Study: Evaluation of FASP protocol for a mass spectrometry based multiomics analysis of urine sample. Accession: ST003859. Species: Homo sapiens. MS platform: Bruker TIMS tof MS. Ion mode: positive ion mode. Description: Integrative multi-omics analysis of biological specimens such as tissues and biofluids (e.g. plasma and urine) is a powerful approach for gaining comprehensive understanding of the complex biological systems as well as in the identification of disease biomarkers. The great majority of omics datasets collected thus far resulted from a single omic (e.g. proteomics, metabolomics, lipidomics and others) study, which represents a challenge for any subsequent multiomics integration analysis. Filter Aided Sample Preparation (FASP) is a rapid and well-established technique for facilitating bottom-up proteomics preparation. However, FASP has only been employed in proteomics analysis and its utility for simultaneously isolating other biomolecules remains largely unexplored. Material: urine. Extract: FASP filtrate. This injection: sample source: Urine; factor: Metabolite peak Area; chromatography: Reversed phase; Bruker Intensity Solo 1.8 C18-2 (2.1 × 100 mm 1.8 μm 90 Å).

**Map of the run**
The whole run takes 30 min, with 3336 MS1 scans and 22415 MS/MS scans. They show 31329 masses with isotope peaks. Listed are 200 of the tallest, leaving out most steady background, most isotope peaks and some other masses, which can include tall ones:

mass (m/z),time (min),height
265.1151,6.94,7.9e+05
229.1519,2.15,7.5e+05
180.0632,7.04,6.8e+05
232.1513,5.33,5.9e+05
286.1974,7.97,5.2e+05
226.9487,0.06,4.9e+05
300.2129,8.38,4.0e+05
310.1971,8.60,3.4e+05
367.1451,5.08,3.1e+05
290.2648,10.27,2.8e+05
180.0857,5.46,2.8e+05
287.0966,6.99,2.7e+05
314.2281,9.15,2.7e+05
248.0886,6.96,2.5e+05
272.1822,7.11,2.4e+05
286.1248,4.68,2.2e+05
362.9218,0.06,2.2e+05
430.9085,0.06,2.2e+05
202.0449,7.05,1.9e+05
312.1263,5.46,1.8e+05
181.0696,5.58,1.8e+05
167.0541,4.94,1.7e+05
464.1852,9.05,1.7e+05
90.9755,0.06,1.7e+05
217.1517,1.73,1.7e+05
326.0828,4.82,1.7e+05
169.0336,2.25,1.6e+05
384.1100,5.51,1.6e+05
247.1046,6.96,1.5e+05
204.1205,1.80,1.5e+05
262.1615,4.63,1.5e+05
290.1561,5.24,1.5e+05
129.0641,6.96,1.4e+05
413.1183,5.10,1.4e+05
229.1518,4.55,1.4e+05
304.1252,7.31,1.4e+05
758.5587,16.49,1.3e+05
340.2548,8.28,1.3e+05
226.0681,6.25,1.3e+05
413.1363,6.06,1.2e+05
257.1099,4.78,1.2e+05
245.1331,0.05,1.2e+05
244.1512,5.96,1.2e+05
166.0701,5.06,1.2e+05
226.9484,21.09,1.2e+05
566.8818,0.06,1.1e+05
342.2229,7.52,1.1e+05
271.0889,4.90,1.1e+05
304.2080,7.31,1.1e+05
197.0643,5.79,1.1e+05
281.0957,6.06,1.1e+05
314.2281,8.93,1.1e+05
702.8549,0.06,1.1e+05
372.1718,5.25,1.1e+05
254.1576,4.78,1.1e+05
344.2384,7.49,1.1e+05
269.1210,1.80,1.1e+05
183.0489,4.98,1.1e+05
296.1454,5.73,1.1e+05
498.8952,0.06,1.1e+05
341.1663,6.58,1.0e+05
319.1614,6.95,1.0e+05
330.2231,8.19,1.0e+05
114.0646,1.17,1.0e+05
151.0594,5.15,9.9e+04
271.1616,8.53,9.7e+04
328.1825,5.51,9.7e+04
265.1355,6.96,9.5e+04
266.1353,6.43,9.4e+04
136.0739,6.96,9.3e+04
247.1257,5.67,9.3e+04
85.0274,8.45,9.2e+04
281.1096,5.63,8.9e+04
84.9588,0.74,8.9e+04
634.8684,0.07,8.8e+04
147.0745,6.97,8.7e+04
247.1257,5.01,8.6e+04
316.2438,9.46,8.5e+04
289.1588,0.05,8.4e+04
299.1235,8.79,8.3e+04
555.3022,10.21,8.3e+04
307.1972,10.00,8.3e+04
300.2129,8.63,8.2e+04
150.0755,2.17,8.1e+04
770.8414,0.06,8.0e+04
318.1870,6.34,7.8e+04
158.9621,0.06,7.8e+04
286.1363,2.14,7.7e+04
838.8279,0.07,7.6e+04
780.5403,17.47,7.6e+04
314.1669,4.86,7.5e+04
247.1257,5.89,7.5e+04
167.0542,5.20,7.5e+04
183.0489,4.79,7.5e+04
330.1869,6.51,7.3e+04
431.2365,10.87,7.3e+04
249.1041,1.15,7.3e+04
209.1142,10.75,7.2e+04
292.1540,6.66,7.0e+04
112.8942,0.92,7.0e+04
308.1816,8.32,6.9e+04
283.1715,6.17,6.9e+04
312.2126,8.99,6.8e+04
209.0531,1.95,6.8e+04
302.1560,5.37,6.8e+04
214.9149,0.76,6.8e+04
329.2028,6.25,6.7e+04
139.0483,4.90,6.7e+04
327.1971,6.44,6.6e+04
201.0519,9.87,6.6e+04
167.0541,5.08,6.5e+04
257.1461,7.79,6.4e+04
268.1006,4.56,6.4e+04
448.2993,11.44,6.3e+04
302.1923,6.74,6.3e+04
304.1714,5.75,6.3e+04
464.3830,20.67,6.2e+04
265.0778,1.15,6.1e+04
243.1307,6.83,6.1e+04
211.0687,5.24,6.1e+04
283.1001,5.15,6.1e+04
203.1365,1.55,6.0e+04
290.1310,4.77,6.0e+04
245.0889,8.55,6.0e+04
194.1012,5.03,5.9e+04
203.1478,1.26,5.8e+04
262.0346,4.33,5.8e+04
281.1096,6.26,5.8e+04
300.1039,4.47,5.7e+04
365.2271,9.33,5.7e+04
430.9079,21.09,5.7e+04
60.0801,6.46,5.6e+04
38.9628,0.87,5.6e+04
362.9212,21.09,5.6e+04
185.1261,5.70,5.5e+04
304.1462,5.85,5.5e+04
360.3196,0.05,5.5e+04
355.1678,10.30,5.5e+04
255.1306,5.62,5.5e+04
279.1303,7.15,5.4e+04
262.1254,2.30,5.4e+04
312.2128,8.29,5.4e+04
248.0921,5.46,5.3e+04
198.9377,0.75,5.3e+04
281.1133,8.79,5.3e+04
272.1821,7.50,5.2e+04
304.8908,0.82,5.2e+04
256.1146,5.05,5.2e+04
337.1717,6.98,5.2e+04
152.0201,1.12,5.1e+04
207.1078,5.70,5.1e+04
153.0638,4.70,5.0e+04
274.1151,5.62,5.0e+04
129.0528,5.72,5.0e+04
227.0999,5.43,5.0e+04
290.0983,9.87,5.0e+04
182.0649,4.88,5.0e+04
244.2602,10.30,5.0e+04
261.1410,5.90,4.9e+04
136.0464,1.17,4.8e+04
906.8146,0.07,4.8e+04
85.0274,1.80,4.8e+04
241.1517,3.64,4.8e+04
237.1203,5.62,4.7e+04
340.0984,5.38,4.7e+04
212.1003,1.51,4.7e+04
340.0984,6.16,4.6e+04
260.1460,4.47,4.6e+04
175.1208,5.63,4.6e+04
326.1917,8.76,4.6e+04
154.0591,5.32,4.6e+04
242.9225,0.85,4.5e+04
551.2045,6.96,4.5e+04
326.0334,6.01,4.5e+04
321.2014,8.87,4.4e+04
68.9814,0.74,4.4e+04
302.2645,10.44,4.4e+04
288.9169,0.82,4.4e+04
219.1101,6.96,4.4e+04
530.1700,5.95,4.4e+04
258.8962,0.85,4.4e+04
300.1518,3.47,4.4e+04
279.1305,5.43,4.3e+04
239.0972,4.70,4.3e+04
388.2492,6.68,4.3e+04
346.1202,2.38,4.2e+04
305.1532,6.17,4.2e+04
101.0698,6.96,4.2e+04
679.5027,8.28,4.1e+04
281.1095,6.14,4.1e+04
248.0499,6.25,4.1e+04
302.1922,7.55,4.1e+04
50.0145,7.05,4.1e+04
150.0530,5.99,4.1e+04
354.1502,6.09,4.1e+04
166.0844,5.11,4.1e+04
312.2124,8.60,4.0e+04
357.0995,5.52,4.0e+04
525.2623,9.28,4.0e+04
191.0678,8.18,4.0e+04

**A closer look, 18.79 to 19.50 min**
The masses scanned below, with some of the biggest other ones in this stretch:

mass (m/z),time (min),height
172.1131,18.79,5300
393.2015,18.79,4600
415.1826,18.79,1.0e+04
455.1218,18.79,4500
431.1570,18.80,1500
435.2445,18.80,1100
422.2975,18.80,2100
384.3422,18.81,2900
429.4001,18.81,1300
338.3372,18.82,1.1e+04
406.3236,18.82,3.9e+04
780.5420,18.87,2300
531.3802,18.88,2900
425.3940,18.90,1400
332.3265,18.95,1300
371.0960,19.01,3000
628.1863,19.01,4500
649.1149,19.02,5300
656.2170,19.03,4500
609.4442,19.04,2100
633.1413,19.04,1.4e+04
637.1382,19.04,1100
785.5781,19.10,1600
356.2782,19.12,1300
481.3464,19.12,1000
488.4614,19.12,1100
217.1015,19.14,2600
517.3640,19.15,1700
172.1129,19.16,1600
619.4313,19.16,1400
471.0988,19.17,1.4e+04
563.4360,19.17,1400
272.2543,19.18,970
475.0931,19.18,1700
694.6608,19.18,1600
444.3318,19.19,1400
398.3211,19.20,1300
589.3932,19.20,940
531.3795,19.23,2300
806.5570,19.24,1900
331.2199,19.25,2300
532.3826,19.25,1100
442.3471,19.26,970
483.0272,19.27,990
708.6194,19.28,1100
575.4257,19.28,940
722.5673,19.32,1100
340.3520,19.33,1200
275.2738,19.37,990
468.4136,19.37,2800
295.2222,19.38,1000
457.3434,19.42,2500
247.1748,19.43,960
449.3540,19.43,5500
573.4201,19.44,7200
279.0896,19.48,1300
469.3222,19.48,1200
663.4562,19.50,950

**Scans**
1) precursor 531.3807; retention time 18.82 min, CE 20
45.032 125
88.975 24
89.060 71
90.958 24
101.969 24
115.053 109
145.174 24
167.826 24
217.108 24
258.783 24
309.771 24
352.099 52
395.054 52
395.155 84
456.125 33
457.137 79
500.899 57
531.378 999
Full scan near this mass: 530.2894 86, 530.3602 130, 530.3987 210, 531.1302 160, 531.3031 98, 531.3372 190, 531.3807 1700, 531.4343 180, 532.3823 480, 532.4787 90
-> Low-mass fragments fit 89.060 C4H9O2+, 45.032 C2H5O+.

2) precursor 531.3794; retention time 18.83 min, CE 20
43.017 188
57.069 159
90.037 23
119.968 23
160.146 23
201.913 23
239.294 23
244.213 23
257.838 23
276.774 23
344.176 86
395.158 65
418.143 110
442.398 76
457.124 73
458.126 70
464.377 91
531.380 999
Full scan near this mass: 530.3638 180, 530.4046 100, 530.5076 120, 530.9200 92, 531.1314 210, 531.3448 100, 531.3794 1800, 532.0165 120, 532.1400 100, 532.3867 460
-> Low-mass fragments fit 57.069 C4H9+, 43.017 C2H3O+.

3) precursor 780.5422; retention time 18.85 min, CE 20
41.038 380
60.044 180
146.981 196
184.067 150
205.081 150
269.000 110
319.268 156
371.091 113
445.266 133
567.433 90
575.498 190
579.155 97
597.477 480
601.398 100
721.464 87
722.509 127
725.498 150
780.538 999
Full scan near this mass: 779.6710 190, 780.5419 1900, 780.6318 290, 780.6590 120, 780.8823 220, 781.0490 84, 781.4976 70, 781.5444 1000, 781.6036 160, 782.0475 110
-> Mass differences fit C3H9N to 721.464. Probably PC 34:2, C42H80NO8P, as [M+Na]+. This ion alone may not settle the call. Confidence 0.79.

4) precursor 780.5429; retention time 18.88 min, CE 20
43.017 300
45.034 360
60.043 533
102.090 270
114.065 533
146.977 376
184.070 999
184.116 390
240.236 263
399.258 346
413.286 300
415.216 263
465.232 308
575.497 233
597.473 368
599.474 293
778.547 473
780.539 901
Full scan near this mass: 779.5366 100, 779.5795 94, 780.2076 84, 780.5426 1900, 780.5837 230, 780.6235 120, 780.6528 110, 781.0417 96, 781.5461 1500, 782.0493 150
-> Ion formula C42H80NNaO8P+; adduct and structure open. Confidence 0.94. Class: Glycerophospholipids. This ion alone may not settle the call.

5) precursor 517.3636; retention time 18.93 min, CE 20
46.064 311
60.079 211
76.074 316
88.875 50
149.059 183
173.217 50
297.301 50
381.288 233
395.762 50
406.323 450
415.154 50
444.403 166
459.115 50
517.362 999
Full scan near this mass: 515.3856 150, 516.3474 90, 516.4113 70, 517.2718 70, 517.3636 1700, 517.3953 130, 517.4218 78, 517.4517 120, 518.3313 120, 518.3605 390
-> Low-mass fragments fit 76.074 C3H10NO+, 60.079 C3H10N+, 46.064 C2H8N+.

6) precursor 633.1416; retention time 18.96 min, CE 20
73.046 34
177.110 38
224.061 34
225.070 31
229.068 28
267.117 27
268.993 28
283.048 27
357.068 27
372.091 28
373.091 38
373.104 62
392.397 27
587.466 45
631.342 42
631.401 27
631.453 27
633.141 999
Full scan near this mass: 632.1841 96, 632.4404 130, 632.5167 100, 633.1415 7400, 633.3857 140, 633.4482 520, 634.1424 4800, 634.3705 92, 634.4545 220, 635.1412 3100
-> Tentative composition C27H30NaO16+. This scan alone may not settle the call. Confidence 0.76.

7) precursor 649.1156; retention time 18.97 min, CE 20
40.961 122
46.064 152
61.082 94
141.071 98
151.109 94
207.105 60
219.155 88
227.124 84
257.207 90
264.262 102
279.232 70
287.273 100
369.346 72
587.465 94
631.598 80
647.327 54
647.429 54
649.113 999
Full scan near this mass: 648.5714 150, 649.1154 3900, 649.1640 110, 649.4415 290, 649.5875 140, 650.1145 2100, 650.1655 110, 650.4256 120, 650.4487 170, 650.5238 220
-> Comes out with scan 6, and together they fit one molecule, C27H30O16, as [M+Na]+ there and [M+K]+ here. The ion is then C27H30KO16+.

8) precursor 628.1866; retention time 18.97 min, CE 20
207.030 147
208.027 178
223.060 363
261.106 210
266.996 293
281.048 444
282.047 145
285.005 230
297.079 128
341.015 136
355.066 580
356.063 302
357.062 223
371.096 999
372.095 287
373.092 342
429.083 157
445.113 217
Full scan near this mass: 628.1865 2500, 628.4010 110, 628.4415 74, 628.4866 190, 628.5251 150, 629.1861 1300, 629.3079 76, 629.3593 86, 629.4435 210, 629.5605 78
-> Elutes with scan 6, and together they fit one molecule, C27H30O16, as [M+Na]+ there and [M+NH4]+ here. So this ion is probably C27H34NO16+.

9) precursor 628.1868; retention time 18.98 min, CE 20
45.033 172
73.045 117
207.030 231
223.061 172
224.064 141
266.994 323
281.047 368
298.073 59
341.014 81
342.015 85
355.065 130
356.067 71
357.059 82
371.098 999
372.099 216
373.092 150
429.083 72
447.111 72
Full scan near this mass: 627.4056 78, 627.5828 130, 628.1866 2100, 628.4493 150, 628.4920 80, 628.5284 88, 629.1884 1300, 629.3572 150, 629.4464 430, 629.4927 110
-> Appears at about the same time as scan 6, and the two masses fit one molecule, C27H30O16, as [M+Na]+ there and [M+NH4]+ here. Without that clue: Reads as siloxane background ion. Confidence 0.95.

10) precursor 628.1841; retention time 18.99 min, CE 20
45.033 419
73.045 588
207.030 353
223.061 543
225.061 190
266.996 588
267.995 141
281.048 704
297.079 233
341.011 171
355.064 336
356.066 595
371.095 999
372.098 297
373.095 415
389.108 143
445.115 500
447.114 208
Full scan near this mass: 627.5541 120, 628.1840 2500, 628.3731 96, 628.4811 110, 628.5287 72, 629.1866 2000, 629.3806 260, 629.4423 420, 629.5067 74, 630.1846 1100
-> Appears at about the same time as scan 6, and together they fit one molecule, C27H30O16, as [M+Na]+ there and [M+NH4]+ here. Going by this scan only: Low-mass fragments fit 45.033 C2H5O+.

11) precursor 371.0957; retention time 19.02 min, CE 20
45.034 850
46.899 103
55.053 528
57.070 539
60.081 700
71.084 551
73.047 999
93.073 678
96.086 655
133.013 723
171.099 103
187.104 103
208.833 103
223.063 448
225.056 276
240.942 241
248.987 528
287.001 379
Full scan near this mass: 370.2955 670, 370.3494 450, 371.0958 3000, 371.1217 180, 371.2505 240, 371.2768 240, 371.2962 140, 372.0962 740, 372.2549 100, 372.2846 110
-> Tentative composition C16H19O10+. Possibly formed in the source. Confidence 0.73.

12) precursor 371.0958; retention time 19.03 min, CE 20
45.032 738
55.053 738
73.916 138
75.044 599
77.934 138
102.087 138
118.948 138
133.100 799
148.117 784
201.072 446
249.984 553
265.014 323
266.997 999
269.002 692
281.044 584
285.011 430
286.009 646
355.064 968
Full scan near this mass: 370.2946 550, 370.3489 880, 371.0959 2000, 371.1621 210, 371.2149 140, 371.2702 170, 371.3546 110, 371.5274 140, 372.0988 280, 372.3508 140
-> Tentative composition C16H19O10+. Possibly formed in the source. The spectrum may be mixed.

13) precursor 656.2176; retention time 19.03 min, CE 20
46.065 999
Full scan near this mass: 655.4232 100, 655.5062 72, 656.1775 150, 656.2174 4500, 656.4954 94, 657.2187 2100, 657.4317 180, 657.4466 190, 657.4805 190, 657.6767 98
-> Low-mass fragments fit 46.065 C2H8N+. Formula candidates: C33H35N3NaO10+, score 0.09.

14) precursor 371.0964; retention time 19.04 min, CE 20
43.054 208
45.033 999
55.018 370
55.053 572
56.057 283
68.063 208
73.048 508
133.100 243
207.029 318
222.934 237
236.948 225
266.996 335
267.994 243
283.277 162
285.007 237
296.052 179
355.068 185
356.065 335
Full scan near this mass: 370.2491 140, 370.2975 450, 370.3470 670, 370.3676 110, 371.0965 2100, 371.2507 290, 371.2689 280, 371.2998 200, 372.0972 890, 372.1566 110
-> Low-mass fragments fit 55.053 C4H7+, 55.018 C3H3O+, 45.033 C2H5O+, 43.054 C3H7+. The spectrum may be mixed.

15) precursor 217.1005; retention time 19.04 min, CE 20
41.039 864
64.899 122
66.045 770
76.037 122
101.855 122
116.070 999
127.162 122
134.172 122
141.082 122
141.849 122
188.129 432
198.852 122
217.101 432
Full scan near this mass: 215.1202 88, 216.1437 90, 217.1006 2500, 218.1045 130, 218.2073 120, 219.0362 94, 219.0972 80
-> Low-mass fragments fit 116.070 C5H10NO2+, 41.039 C3H5+.

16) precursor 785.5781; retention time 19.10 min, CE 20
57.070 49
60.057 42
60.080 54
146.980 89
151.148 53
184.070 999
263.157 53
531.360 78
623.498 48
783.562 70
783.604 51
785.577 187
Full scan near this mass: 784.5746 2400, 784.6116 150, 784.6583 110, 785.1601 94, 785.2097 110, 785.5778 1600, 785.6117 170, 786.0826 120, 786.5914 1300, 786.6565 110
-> Low-mass fragments fit 151.148 C11H19+, 60.080 C3H10N+.

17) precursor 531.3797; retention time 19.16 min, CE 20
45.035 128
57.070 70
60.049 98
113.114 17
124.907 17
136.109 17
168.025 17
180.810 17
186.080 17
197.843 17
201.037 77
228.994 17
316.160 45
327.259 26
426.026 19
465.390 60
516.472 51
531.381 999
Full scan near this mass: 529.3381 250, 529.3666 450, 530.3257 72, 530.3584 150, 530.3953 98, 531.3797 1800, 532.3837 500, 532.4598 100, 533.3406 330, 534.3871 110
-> Low-mass fragments fit 57.070 C4H9+, 45.035 C2H5O+.

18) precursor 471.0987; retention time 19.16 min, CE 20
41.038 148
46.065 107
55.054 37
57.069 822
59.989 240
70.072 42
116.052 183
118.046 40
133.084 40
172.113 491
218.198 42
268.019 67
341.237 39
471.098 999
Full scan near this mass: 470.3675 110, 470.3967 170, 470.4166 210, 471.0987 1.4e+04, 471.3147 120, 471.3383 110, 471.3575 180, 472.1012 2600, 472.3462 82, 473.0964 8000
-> Low-mass fragments fit 57.069 C4H9+, 46.065 C2H8N+, 41.038 C3H5+.

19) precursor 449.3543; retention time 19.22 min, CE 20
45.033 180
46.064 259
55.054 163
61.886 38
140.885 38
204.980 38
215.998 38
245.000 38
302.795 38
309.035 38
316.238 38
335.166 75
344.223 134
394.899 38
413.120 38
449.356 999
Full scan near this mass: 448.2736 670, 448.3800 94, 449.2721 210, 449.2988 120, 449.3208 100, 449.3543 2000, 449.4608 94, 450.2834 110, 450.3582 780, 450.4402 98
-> Low-mass fragments fit 55.054 C4H7+, 46.064 C2H8N+, 45.033 C2H5O+.

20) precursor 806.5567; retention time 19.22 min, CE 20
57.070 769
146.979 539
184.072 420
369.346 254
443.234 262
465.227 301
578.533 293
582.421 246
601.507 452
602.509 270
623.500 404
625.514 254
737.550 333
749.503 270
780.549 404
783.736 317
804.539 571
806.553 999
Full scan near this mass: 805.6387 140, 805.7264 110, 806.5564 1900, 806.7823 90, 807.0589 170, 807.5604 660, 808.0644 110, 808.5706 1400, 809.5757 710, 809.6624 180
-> Tentatively the lipid PC 36:3 (C44H82NO8P, [M+Na]+). This ion alone may not settle the call. Confidence 0.57.

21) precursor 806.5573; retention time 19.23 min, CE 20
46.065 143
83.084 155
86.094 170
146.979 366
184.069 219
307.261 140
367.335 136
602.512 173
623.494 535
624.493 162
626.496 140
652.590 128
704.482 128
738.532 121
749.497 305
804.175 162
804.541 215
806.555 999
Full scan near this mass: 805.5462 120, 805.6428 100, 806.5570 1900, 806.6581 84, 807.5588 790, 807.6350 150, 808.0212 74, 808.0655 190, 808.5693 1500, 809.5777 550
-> Mass differences fit C6H12O6 to 626.496. Low-mass fragments fit 83.084 C6H11+, 46.065 C2H8N+.

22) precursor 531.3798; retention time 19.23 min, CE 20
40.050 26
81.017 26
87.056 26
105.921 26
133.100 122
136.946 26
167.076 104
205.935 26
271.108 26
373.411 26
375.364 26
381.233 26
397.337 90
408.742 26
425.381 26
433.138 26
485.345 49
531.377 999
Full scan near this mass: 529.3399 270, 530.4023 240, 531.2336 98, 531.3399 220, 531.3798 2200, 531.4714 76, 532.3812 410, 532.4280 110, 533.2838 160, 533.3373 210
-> Low-mass fragments fit 87.056 C3H7N2O+. Formula candidates: C25H51N6O6+, score 0.13.

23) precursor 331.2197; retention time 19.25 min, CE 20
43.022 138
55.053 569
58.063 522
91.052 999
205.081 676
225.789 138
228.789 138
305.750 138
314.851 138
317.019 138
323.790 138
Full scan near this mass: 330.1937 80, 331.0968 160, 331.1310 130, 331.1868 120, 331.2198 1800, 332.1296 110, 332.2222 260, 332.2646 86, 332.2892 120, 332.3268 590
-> Low-mass fragments fit 58.063 C3H8N+, 55.053 C4H7+. Formula candidates: C16H31N2O5+, score 0.50. Top candidate: [M+H]+ of C16H30N2O5.

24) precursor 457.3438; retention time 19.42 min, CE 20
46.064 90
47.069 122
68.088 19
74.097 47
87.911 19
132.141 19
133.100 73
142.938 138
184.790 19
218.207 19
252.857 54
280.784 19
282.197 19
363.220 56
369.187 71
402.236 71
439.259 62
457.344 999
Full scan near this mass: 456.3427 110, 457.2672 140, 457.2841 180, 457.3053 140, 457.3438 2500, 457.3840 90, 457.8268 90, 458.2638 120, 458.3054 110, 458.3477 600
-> Low-mass fragments fit 74.097 C4H12N+, 46.064 C2H8N+.

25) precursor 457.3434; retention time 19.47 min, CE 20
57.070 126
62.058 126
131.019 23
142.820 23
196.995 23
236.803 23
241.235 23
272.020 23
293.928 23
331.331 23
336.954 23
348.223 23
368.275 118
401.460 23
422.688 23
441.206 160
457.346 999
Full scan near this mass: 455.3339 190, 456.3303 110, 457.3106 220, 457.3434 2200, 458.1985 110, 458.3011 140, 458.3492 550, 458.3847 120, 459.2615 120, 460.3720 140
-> Low-mass fragments fit 62.058 C2H8NO+, 57.070 C4H9+.

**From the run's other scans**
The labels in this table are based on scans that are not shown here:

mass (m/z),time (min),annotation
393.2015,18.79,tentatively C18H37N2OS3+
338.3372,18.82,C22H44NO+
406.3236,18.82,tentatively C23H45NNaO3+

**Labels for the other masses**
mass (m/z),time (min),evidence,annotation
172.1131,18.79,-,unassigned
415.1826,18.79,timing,probably [M+Na]+ of the molecule that gives 393.2015 (tentatively C18H36N2OS3)
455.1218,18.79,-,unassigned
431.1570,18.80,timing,probably [M+K]+ of the molecule that gives 393.2015 (tentatively C18H36N2OS3)
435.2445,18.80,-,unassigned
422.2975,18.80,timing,probably [M+K]+ of the molecule that gives 406.3236 (tentatively C23H45NO3)
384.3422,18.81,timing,probably [M+H]+ of the molecule that gives 406.3236 (tentatively C23H45NO3)
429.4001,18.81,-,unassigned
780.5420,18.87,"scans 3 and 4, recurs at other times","likely PC 34:2, C42H80NO8P [M+Na]+ (perhaps background, or a peak's tail)"
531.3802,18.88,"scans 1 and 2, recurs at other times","unassigned (perhaps background, or a peak's tail)"
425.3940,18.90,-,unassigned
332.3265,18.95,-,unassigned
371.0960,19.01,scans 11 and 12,tentatively C16H19O10+
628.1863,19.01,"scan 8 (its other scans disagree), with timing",probably [M+NH4]+ of the molecule that gives 633.1413 (tentatively C27H30O16)
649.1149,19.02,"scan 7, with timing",probably [M+K]+ of the molecule that gives 633.1413 (tentatively C27H30O16)
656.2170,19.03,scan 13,unassigned
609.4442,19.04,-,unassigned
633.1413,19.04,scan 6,"tentatively C27H30NaO16+, which with 628.1863 and 649.1149 fits [M+Na]+ of C27H30O16"
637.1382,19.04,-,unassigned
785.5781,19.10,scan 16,unassigned
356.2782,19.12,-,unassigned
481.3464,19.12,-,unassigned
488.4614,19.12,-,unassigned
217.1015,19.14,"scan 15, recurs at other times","unassigned (perhaps background, or a peak's tail)"
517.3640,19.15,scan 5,unassigned
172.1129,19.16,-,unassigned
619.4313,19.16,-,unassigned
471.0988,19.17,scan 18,unassigned
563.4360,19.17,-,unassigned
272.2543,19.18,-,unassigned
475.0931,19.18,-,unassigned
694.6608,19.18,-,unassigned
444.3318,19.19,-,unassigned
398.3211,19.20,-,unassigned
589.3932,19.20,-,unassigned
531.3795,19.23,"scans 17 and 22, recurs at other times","unassigned (perhaps background, or a peak's tail)"
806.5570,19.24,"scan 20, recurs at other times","tentatively PC 36:3, C44H82NO8P [M+Na]+ (perhaps background, or a peak's tail)"
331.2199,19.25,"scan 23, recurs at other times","unassigned (perhaps background, or a peak's tail)"
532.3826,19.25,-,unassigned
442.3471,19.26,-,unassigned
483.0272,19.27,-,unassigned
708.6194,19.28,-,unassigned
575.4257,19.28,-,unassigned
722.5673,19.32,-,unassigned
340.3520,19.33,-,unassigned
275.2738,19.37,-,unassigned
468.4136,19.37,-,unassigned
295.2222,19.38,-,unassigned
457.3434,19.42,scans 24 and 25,unassigned
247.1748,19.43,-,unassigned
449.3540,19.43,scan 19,unassigned
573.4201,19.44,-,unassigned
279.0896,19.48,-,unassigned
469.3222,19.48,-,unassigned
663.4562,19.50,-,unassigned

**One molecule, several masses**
- At 18.79 min, 3 masses probably come from one molecule, C18H36N2OS3: 393.2015 [M+H]+, 415.1826 [M+Na]+ and 431.1570 [M+K]+.
- At 18.82 min, 3 masses probably come from one molecule, C23H45NO3: 406.3236 [M+Na]+, 384.3422 [M+H]+ and 422.2975 [M+K]+.
- At 19.04 min, 3 masses probably come from one molecule, C27H30O16: 633.1413 [M+Na]+, 628.1863 [M+NH4]+ and 649.1149 [M+K]+.